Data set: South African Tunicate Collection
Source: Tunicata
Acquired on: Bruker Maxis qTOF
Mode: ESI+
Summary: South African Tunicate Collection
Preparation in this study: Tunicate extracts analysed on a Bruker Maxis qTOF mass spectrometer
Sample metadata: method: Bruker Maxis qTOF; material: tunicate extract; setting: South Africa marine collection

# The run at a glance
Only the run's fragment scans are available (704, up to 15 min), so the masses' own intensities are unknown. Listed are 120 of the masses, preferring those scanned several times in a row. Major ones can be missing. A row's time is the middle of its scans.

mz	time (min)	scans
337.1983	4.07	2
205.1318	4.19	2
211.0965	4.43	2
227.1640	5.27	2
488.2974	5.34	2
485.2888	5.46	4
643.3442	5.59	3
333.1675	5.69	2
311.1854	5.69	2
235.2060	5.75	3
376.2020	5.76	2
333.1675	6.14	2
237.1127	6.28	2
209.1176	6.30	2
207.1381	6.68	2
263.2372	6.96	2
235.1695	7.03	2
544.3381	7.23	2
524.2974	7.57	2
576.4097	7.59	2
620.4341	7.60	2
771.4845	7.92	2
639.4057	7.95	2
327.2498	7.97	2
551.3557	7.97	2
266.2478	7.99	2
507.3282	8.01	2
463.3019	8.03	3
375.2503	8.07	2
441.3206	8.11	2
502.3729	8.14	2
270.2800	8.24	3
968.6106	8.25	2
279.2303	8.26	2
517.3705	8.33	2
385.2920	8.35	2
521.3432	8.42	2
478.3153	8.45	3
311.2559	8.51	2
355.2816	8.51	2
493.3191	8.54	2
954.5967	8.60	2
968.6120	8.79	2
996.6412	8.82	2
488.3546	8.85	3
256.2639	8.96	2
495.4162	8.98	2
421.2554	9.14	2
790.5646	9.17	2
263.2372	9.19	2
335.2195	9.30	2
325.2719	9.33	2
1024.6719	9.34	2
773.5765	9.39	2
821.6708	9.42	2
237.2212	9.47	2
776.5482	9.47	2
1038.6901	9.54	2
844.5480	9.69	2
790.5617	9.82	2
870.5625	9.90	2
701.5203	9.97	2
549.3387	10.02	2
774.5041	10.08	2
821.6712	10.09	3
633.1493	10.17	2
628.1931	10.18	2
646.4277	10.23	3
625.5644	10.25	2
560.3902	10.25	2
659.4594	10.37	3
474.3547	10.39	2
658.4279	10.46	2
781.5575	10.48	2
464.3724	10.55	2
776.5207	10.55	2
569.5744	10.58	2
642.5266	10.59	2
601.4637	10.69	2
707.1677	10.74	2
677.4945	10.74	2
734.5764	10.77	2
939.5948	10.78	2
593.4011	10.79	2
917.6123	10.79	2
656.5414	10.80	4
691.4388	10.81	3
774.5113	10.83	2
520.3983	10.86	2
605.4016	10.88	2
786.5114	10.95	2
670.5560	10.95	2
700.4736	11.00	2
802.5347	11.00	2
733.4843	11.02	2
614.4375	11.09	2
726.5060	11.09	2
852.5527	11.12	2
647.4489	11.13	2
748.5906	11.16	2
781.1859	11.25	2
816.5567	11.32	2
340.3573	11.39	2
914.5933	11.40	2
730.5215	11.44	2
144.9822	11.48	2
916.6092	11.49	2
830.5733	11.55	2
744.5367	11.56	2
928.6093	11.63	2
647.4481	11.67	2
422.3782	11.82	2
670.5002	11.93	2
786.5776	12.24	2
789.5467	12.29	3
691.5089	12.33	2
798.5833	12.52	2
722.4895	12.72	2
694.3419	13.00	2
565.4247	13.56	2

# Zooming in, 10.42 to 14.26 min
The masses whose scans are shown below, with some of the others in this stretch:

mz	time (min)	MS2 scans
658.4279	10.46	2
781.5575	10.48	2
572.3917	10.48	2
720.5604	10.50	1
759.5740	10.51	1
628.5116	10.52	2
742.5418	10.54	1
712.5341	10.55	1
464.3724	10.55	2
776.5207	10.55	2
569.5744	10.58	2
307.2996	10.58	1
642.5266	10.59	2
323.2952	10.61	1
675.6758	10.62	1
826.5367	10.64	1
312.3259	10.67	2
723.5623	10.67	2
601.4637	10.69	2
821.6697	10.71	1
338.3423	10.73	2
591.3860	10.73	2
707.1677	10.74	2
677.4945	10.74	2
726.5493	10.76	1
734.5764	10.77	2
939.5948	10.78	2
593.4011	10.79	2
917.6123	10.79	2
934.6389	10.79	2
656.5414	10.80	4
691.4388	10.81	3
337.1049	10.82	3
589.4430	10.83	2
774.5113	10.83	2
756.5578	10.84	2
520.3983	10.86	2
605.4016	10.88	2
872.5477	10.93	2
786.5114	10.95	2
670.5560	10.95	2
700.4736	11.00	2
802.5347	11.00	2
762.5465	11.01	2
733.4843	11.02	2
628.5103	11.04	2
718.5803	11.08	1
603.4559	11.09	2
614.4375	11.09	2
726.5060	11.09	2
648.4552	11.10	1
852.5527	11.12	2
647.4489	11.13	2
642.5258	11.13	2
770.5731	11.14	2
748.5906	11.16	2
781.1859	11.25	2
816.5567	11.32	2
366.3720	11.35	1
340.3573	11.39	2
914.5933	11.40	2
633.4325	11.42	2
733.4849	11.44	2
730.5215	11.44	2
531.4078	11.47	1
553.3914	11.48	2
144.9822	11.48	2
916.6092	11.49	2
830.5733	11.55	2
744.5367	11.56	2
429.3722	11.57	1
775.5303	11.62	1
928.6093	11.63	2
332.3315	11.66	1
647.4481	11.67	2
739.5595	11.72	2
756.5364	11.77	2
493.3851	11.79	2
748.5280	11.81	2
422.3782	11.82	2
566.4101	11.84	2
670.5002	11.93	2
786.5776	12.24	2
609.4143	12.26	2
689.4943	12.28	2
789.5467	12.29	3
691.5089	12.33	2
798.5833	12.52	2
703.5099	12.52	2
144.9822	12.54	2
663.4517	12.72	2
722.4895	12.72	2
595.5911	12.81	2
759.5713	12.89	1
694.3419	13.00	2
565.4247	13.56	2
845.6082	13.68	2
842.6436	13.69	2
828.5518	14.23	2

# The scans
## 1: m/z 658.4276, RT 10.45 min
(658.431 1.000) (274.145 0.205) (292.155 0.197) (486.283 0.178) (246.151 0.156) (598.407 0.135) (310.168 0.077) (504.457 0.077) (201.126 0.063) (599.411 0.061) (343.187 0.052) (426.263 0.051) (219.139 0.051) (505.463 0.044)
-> Precursor loses C2H4O2 to 598.407. No formula scored well. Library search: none.

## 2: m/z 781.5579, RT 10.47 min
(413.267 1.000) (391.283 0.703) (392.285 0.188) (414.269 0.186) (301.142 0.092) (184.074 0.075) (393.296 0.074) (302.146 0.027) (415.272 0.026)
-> Tentative composition C44H79NO8P+. What was isolated is the M+1 isotope of that ion. (p = 0.90)

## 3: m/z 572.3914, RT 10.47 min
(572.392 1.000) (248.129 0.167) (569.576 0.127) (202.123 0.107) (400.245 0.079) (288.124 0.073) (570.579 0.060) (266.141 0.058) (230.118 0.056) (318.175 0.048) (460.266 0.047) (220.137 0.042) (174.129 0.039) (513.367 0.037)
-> Fragments with one fitting formula: 174.129 C12H16N+. No formula scored well. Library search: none.

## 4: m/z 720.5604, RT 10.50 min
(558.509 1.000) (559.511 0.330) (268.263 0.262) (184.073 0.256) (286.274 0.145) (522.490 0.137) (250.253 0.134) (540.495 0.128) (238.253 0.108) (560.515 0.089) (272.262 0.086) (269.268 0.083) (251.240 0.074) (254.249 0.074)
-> Probably HexCer 33:0;O4, C39H77NO10, as [M+H]+. (p = 0.75).
Peaks: 238.253 C16H32N+; 250.253 C17H32N+; 254.249 C16H32NO+; 268.263 C17H34NO+; 286.274 C17H36NO2+; 522.490 C33H64NO3+; 540.495 C33H66NO4+; 558.509 C33H68NO5+

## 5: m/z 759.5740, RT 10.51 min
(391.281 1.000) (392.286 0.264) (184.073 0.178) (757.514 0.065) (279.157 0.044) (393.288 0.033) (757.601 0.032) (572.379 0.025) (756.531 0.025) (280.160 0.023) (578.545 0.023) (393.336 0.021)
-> Tentative composition C44H80NaO8+. (p = 0.78).
Peaks: 279.157 C14H24NaO4+; 391.281 C22H40NaO4+

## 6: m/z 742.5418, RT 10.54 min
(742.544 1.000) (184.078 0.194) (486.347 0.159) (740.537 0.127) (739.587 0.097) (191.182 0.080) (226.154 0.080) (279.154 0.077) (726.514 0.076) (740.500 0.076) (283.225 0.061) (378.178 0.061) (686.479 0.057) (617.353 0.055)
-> Appears at about the same time as scan 4, and together they fit one molecule, C39H77NO10, as [M+H]+ there and [M+Na]+ here. The ion is then C39H77NNaO10+.

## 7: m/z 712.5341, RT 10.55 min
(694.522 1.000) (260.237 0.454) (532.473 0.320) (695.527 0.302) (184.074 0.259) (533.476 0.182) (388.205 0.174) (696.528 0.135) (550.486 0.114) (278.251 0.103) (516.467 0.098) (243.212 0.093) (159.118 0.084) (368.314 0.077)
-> Ion C40H74NO9+, likely [M+H]+ of C40H73NO9; structure open. (p = 0.93). Likely class: Sphingolipids.
Peaks: 159.118 C12H15+; 243.212 C18H27+; 260.237 C18H30N+; 516.467 C30H62NO5+; 532.473 C34H62NO3+; 550.486 C34H64NO4+; 694.522 C40H72NO8+ (H2O lost)

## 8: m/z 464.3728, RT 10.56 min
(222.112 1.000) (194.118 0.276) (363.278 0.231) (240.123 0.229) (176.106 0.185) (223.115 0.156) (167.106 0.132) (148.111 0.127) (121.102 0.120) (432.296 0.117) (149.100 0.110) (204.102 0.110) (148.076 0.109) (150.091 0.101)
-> Ion formula C28H50NO4+; adduct and structure open. (p = 0.93).
Peaks: 121.102 C9H13+; 148.076 C9H10NO+; 150.091 C9H12NO+; 167.106 C10H15O2+; 176.106 C11H14NO+; 194.118 C11H16NO2+; 204.102 C12H14NO2+; 222.112 C12H16NO3+; 240.123 C12H18NO4+

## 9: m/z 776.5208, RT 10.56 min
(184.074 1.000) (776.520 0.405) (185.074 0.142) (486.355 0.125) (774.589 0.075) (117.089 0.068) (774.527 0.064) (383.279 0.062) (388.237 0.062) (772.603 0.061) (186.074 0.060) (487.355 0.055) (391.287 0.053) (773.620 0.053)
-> [M+H]+ of PC 36:7, C44H74NO8P (rule-based lipid annotation).
Peaks: 184.074 C5H15NO4P+; 383.279 C22H39O5+; 487.355 C27H52O5P+; 776.520 precursor

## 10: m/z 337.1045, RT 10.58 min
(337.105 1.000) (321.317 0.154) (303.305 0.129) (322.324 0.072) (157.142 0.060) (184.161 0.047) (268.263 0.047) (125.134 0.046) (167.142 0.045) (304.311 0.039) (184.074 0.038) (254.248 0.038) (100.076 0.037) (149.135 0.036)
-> Fragments with one fitting formula: 125.134 C9H17+. No formula scored well. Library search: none.

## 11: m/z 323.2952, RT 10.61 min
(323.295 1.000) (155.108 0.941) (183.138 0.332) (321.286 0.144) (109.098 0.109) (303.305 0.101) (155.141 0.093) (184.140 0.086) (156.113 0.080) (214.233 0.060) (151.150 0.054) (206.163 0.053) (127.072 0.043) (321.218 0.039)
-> Tentative composition C21H39O2+. A better scan would help confirm this. (p = 0.78).
Peaks: 151.150 C11H19+; 155.108 C9H15O2+; 183.138 C11H19O2+; 323.295 precursor
Possible structures for C21H38O2 [M+H]+ (probability): decyl undec-10-ynoate, C#CCCCCCCCCC(=O)OCCCCCCCCCC 0.12; 3-Hexadecyl-5-methylfuran-2(5H)-one, CCCCCCCCCCCCCCCCC1=CC(C)OC1=O 0.07; none of these 0.81

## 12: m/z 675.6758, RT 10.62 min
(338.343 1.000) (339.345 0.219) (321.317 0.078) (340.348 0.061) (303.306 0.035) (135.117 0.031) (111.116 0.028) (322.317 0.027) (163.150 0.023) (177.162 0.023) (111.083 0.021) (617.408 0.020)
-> Ion formula C44H87N2O2+; adduct and structure open. (p = 0.99). Likely class: Fatty Acyls.
Peaks: 321.317 C22H41O+; 338.343 C22H44NO+

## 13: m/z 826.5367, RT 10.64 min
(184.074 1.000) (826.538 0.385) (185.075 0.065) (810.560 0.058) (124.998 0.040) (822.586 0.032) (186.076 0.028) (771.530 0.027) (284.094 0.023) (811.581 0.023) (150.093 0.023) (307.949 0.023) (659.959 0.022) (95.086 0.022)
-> PC 40:10, C48H76NO8P, [M+H]+; phosphatidylcholine by its class-specific fragments.
Peaks: 184.074 C5H15NO4P+; 826.538 precursor

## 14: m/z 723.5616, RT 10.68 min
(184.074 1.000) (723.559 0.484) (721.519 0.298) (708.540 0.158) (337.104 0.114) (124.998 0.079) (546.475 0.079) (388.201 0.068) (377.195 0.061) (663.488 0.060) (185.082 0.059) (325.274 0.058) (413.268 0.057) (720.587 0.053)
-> A weak lead: PC 30:0, C38H76NO8P, [M+NH4]+. (p = 0.58).
Peaks: 124.998 C4HN2O3+; 184.074 C5H15NO4P+; 185.082 C9H13O4+; 325.274 C20H37O3+; 413.268 C19H42O7P+; 723.559 precursor

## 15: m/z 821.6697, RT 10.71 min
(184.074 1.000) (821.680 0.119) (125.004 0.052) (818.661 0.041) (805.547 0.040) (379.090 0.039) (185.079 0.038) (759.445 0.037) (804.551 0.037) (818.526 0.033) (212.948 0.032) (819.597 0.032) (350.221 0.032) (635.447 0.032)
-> Tentative composition C45H94N2O8P+. A better scan would help confirm this. (p = 0.74).
Peaks: 184.074 C5H15NO4P+; 821.680 precursor

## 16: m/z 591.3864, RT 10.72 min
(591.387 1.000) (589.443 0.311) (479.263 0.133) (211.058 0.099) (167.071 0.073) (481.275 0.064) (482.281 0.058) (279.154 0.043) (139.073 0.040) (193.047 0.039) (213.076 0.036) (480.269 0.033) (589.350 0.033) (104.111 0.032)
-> Ion C32H56NaO8+, likely [M+Na]+ of C32H56O8; structure open. A better scan would help confirm this. (p = 0.77).
Peaks: 139.073 C6H12NaO2+; 167.071 C9H11O3+; 193.047 C8H10NaO4+; 211.058 C8H12NaO5+; 213.076 C10H13O5+; 479.263 C24H40NaO8+; 481.275 C24H42NaO8+; 591.387 precursor

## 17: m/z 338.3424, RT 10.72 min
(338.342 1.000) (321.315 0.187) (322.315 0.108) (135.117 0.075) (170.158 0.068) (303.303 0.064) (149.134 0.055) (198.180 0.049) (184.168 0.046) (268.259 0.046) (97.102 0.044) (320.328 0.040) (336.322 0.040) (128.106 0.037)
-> Probably FA 22:1 amide, C22H43NO, as [M+H]+.

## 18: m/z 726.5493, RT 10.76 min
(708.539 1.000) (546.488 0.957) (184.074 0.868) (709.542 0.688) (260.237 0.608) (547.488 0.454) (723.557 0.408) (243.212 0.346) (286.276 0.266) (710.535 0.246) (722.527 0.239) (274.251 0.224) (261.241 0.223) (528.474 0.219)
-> Precursor loses H2O to 708.539, C6H12O6 to 546.488. No formula scored well. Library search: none.

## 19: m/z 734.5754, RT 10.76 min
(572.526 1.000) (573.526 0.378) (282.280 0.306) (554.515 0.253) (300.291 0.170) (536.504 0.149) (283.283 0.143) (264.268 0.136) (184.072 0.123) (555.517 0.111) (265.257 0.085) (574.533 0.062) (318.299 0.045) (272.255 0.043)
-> Ion C40H80NO10+, likely [M+H]+ of C40H79NO10; structure open. (p = 0.97). Likely class: Sphingolipids.
Peaks: 264.268 C18H34N+; 282.280 C18H36NO+; 300.291 C18H38NO2+; 318.299 C18H40NO3+; 536.504 C34H66NO3+; 554.515 C34H68NO4+; 572.526 C34H70NO5+

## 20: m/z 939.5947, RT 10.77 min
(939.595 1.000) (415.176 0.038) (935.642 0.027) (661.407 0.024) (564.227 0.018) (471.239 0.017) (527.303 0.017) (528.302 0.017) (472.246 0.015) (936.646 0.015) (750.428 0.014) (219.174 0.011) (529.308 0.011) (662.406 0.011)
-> Tentatively CC(C)(C)c1cc(CCC(=O)OCC(CO)(COC(=O)CCc2cc(C(C)(C)C)c(O)c(C(C)(C)C)c2)COC(=O)CCc2cc(C(C)(C)C)c(O)c(C(C)(C)C)c2)cc(C(C)(C)C)c1O or a related isomer (C56H84O10, [M+Na]+). (p = 0.51).
Peaks: 529.308 C36H42NaO2+; 939.595 precursor
Possible structures for C56H84O10 [M+Na]+ (probability): CC(C)(C)c1cc(CCC(=O)OCC(CO)(COC(=O)CCc2cc(C(C)(C)C)c(O)c(C(C)(C)C)c2)COC(=O)CCc2cc(C(C)(C)C)c(O)c(C(C)(C)C)c2)cc(C(C)(C)C)c1O 0.43; COCC(COC(=O)CCc1cc(C(C)C)c(O)c(C(C)(C)C)c1)(COC(=O)CCc1cc(C(C)(C)C)c(O)c(C(C)(C)C)c1)COC(=O)CCc1cc(C(C)(C)C)c(O)c(C(C)(C)C)c1 0.08; none of these 0.49

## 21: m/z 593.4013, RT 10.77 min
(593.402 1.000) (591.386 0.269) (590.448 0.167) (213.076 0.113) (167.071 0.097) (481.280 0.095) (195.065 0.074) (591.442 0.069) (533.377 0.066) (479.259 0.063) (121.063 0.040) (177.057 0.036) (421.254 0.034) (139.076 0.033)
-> Tentative composition C32H58NaO8+.

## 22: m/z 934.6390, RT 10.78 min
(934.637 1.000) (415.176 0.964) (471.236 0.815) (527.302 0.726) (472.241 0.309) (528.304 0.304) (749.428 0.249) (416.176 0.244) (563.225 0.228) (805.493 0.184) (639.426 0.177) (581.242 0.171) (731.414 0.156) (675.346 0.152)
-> Comes out with scan 20, and together they fit one molecule, C56H84O10, as [M+Na]+ there and [M+NH4]+ here. Tentatively CC(C)(C)c1cc(CCC(=O)OCC(CO)(COC(=O)CCc2cc(C(C)(C)C)c(O)c(C(C)(C)C)c2)COC(=O)CCc2cc(C(C)(C)C)c(O)c(C(C)(C)C)c2)cc(C(C)(C)C)c1O or a related isomer (C56H84O10, [M+NH4]+). Another ion of the same compound would help confirm this. (p = 0.51).
Peaks: 415.176 C23H27O7+; 527.302 C31H43O7+; 581.242 C32H37O10+; 639.426 C39H59O7+; 749.428 C44H61O10+; 805.493 C48H69O10+; 934.637 precursor

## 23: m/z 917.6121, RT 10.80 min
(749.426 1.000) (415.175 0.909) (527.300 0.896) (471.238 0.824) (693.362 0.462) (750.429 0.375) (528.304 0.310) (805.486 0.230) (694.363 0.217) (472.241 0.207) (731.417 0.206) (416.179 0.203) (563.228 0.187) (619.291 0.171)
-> Elutes with scan 20, and together they fit one molecule, C56H84O10, as [M+Na]+ there and [M+H]+ here. [M+H]+ of C56H84O10; best candidate, uncertain: CC(C)(C)c1cc(CCC(=O)OCC(CO)(COC(=O)CCc2cc(C(C)(C)C)c(O)c(C(C)(C)C)c2)COC(=O)CCc2cc(C(C)(C)C)c(O)c(C(C)(C)C)c2)cc(C(C)(C)C)c1O. (p = 0.66).
Peaks: 415.175 C23H27O7+; 471.238 C27H35O7+; 527.300 C31H43O7+; 563.228 C32H35O9+; 619.291 C36H43O9+; 693.362 C40H53O10+; 731.417 C44H59O9+; 749.426 C44H61O10+; 805.486 C48H69O10+
Possible structures for C56H84O10 [M+H]+ (probability): CC(C)(C)c1cc(CCC(=O)OCC(CO)(COC(=O)CCc2cc(C(C)(C)C)c(O)c(C(C)(C)C)c2)COC(=O)CCc2cc(C(C)(C)C)c(O)c(C(C)(C)C)c2)cc(C(C)(C)C)c1O 0.66; none of these 0.34

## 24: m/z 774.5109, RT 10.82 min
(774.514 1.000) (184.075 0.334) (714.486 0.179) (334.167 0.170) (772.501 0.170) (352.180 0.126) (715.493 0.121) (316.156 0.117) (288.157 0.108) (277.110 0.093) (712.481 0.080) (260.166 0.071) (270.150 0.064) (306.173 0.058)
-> [M+H]+ of PC 36:8, C44H72NO8P (rule-based lipid annotation). Only the total of carbons and double bonds is known.
Peaks: 260.166 C16H22NO2+; 270.150 C17H20NO2+; 288.157 C10H27NO6P+; 306.173 C17H24NO4+; 316.156 C18H22NO4+; 334.167 C18H24NO5+; 714.486 C42H69NO6P+ (C2H4O2 lost); 774.514 precursor

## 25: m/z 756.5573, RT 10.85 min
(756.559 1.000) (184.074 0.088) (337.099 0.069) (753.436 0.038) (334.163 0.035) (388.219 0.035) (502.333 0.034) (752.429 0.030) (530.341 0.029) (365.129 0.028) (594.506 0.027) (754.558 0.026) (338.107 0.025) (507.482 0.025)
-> Comes out with scan 19, and the two masses fit one molecule, C40H79NO10, as [M+H]+ there and [M+Na]+ here. Without that clue: phosphatidylcholine; PC 34:3; C42H78NO8P; [M+H]+.
Peaks: 184.074 C5H15NO4P+; 502.333 C26H49NO6P+; 594.506 C36H69NO3P+; 756.559 precursor

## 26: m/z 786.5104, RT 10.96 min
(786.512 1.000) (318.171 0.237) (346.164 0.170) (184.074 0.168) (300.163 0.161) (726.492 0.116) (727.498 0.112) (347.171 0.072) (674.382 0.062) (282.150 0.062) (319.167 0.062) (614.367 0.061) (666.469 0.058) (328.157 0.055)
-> Formula only (level 4): ion C45H73NO8P+; adduct uncertain.
Peaks: 184.074 C5H15NO4P+; 282.150 C18H20NO2+; 300.163 C18H22NO3+; 318.171 C18H24NO4+; 319.167 C15H28O5P+; 328.157 C19H22NO4+; 674.382 C37H57NO8P+; 786.512 precursor

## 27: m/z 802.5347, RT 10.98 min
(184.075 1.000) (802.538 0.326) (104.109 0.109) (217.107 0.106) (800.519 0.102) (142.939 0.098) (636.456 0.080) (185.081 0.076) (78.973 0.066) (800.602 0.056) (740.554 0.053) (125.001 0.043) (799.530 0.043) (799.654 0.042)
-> Lipid: PC 38:8 (C46H76NO8P, [M+H]+).
Peaks: 125.001 C2H6O4P+; 185.081 C9H13O4+; 217.107 C10H17O5+; 802.538 precursor

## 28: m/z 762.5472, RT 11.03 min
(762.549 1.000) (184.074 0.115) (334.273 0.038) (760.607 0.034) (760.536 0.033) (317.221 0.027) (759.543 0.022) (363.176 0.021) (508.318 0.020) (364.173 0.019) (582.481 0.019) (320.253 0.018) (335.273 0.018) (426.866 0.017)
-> ether phosphatidylcholine; PC O-36:7; C44H76NO7P; [M+H]+.
Peaks: 184.074 C5H15NO4P+; 334.273 C21H36NO2+; 363.176 C27H23O+; 508.318 C28H47NO5P+; 762.549 precursor

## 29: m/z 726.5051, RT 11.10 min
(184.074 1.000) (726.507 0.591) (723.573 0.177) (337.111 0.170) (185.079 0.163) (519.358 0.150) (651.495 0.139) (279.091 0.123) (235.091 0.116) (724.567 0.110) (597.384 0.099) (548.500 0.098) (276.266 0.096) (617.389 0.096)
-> Lipid: PC 32:4 (C40H72NO8P, [M+H]+). Sum composition; the individual chains are not resolved.
Peaks: 184.074 C5H15NO4P+; 519.358 C31H52O4P+; 726.507 precursor

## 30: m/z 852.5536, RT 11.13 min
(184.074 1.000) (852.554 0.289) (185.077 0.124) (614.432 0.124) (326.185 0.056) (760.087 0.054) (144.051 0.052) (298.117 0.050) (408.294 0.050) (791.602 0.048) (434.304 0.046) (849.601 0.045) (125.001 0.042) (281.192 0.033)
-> [M+H]+ of PC 42:11, C50H78NO8P (rule-based lipid annotation).
Peaks: 125.001 C2H6O4P+; 184.074 C5H15NO4P+; 852.554 precursor

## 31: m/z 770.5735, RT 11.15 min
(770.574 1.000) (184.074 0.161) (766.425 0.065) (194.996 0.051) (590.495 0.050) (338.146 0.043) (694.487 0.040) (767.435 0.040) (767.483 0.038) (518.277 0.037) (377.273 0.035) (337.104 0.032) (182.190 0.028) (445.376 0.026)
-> Precursor ion composition C43H81NO8P+; no structure assigned.
Peaks: 182.190 C12H24N+; 184.074 C5H15NO4P+; 770.574 precursor

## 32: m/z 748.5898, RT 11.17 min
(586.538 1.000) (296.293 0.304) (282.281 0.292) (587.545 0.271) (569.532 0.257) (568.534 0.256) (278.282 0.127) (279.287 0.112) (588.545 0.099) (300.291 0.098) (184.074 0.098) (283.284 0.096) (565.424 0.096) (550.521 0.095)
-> Ion C41H82NO10+, likely [M+H]+ of C41H81NO10; structure open. (p = 0.75).
Peaks: 282.281 C18H36NO+; 300.291 C18H38NO2+; 550.521 C35H68NO3+; 568.534 C35H70NO4+; 569.532 C39H69O2+; 586.538 C35H72NO5+; 587.545 C39H71O3+

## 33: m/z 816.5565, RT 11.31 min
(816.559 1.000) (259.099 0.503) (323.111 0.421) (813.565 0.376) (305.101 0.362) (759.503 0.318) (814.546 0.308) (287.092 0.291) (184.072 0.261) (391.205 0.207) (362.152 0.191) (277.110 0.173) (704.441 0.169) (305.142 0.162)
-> The ion is best explained as C47H79NO8P+.
Peaks: 287.092 C16H15O5+; 759.503 C44H72O8P+ (C3H7N lost); 816.559 precursor

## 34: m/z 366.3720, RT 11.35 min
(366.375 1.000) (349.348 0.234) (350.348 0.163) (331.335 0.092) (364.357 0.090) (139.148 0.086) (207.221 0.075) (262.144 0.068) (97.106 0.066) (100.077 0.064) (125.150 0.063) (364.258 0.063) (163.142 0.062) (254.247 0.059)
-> Probably FA 24:1 amide, C24H47NO, as [M+H]+.

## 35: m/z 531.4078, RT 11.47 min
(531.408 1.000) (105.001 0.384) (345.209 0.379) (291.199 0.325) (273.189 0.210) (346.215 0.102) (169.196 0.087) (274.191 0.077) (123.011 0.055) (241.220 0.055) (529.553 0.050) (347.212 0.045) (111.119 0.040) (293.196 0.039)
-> C30H58O5S, [M+H]+: CCCCCCCCCCCCOC(=O)CCSCCC(=O)OCCCCCCC(O)CCCCC or an isomer (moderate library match). Chain, branch and double-bond positions are not determined.
Peaks: 105.001 C3H5O2S+; 123.011 C3H7O3S+; 169.196 C12H25+; 273.189 C15H29O2S+; 291.199 C15H31O3S+; 345.209 C18H33O4S+; 531.408 precursor

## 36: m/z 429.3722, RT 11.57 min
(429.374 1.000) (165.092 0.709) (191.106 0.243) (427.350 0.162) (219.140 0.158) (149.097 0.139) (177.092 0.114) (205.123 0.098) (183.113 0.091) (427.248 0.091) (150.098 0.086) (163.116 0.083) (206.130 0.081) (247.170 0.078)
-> Ion formula C29H49O2+; adduct and structure open. (p = 0.98).
Peaks: 149.097 C10H13O+; 165.092 C10H13O2+; 177.092 C11H13O2+; 191.106 C12H15O2+; 205.123 C13H17O2+; 247.170 C16H23O2+; 429.374 precursor

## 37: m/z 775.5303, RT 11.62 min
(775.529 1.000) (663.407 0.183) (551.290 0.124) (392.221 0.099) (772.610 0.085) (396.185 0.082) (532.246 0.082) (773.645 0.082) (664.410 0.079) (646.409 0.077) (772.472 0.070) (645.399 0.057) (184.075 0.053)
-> Tentative composition C43H77NaO8P+. Another ion of the same compound would help confirm this.

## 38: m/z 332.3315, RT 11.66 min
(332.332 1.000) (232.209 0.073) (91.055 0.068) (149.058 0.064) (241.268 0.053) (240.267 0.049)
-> Ion formula C23H42N+; adduct and structure open.

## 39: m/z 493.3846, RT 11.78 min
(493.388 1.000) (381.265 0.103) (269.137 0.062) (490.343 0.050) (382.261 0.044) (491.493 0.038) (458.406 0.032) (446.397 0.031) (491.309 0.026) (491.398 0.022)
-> Tentative composition C28H54NaO5+. A better scan would help confirm this.

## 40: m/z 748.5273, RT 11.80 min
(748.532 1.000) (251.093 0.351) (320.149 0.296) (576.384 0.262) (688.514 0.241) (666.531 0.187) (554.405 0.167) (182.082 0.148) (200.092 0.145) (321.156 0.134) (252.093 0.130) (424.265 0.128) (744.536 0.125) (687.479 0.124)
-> Formula candidates: C43H75NO7P+, score 0.36. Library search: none.

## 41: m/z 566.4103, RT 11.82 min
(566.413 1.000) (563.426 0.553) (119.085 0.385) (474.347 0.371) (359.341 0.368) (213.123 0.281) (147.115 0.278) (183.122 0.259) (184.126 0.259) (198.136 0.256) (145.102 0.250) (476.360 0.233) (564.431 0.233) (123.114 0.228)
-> Fragments with one fitting formula: 145.102 C11H13+. No formula scored well. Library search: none.

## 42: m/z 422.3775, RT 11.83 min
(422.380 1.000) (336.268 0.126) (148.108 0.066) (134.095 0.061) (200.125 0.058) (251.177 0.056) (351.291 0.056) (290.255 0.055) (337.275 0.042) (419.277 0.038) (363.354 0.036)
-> Ion formula C30H48N+; adduct and structure open. A better scan would help confirm this.

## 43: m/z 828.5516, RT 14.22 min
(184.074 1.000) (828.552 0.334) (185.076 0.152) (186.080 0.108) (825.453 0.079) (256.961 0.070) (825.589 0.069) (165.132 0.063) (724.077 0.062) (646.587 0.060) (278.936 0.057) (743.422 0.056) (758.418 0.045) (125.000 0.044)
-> Tentative composition C48H79NO8P+. A better scan would help confirm this. (p = 0.81).
Peaks: 125.000 C2H6O4P+; 184.074 C5H15NO4P+; 828.552 precursor

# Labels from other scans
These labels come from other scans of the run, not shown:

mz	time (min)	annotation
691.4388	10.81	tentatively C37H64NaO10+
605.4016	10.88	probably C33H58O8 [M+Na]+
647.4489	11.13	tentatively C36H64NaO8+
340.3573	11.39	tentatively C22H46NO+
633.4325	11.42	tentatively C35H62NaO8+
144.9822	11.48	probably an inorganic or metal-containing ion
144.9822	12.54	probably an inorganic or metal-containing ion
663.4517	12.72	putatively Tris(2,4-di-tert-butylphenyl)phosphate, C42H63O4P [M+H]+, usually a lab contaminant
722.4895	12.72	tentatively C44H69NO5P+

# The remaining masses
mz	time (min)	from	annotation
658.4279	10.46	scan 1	unknown
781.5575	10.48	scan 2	perhaps an isotope peak of C44H79NO8P+
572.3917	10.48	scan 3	unknown
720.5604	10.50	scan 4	likely HexCer 33:0;O4, C39H77NO10 [M+H]+
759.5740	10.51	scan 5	tentatively C44H80NaO8+
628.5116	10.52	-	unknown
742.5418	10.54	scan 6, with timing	probably [M+Na]+ of the molecule that gives 720.5604 (likely HexCer 33:0;O4)
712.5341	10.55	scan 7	probably C40H73NO9 [M+H]+
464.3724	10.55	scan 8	C28H50NO4+
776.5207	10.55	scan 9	PC 36:7, C44H74NO8P [M+H]+
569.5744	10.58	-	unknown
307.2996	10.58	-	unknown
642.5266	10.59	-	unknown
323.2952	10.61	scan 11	tentatively C21H39O2+
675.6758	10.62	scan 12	C44H87N2O2+
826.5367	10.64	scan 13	PC 40:10, C48H76NO8P [M+H]+
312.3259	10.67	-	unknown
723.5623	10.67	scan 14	tentatively PC 30:0, C38H76NO8P [M+NH4]+
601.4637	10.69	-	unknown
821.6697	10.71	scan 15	tentatively C45H94N2O8P+
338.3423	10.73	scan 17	likely FA 22:1 amide, C22H43NO [M+H]+, usually a lab contaminant
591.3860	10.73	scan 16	probably C32H56O8 [M+Na]+
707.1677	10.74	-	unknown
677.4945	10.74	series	probably a PEG-type polymer or detergent, one of a series with steps of C2H4O
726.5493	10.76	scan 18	unknown
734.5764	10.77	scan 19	probably C40H79NO10 [M+H]+
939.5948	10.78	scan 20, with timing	probably [M+Na]+ of the molecule that gives 917.6123 (C56H84O10), usually a lab contaminant
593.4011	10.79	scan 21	tentatively C32H58NaO8+
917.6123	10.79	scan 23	tentatively CC(C)(C)c1cc(CCC(=O)OCC(CO)(COC(=O)CCc2cc(C(C)(C)C)c(O)c(C(C)(C)C)c2)COC(=O)CCc2cc(C(C)(C)C)c(O)c(C(C)(C)C)c2)cc(C(C)(C)C)c1O, C56H84O10 [M+H]+, usually a lab contaminant
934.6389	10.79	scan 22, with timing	probably [M+NH4]+ of the molecule that gives 917.6123 (C56H84O10), usually a lab contaminant
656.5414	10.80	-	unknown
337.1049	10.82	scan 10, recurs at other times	unknown (perhaps background, or a peak's tail)
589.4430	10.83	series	probably a PEG-type polymer or detergent, one of a series with steps of C2H4O
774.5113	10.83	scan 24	PC 36:8, C44H72NO8P [M+H]+
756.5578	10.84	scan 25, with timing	PC 34:3, C42H78NO8P [M+H]+, though it may just be [M+Na]+ of the molecule that gives 734.5764 (C40H79NO10)
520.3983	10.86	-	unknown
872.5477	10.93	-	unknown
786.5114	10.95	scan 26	C45H73NO8P+
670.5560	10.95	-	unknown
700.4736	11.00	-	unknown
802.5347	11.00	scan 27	PC 38:8, C46H76NO8P [M+H]+
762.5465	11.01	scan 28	PC O-36:7, C44H76NO7P [M+H]+
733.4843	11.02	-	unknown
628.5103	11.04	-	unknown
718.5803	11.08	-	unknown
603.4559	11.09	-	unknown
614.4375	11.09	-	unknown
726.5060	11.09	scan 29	PC 32:4, C40H72NO8P [M+H]+
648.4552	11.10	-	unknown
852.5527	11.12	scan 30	PC 42:11, C50H78NO8P [M+H]+
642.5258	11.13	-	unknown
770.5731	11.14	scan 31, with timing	C43H81NO8P+, though it may just be [M+Na]+ of the molecule that gives 748.5906 (C41H81NO10)
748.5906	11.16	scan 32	probably C41H81NO10 [M+H]+
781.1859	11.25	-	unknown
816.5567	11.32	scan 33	C47H79NO8P+
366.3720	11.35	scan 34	likely FA 24:1 amide, C24H47NO [M+H]+, usually a lab contaminant
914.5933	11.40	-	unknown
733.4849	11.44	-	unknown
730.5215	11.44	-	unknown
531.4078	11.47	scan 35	tentatively CCCCCCCCCCCCOC(=O)CCSCCC(=O)OCCCCCCC(O)CCCCC or an isomer, C30H58O5S [M+H]+, usually a lab contaminant
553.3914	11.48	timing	probably [M+Na]+ of the molecule that gives 531.4078 (tentatively CCCCCCCCCCCCOC(=O)CCSCCC(=O)OCCCCCCC(O)CCCCC or an isomer), usually a lab contaminant
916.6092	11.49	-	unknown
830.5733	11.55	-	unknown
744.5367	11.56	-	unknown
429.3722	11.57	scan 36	C29H49O2+
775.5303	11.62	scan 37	tentatively C43H77NaO8P+
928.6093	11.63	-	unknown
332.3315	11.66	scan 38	probably C23H42N+
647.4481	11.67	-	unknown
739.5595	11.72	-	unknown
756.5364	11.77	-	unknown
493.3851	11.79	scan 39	tentatively C28H54NaO5+
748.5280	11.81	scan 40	unknown
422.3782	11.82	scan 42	probably C30H48N+
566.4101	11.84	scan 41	unknown
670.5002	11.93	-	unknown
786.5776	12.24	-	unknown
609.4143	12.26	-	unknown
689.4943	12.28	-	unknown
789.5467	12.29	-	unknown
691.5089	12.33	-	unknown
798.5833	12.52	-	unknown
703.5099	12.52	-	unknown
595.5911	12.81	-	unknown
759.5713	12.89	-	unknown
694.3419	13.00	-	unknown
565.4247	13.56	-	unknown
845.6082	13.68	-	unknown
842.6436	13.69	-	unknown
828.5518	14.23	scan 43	tentatively C48H79NO8P+

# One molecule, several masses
- At 10.50 min, 2 masses probably come from one molecule, likely HexCer 33:0;O4 (C39H77NO10): 720.5604 [M+H]+ and 742.5418 [M+Na]+.
- At 10.79 min, 3 masses probably come from one molecule, tentatively CC(C)(C)c1cc(CCC(=O)OCC(CO)(COC(=O)CCc2cc(C(C)(C)C)c(O)c(C(C)(C)C)c2)COC(=O)CCc2cc(C(C)(C)C)c(O)c(C(C)(C)C)c2)cc(C(C)(C)C)c1O (C56H84O10), usually a lab contaminant: 917.6123 [M+H]+, 939.5948 [M+Na]+ and 934.6389 [M+NH4]+.
- At 11.47 min, 2 masses probably come from one molecule, tentatively CCCCCCCCCCCCOC(=O)CCSCCC(=O)OCCCCCCC(O)CCCCC or an isomer (C30H58O5S), usually a lab contaminant: 531.4078 [M+H]+ and 553.3914 [M+Na]+.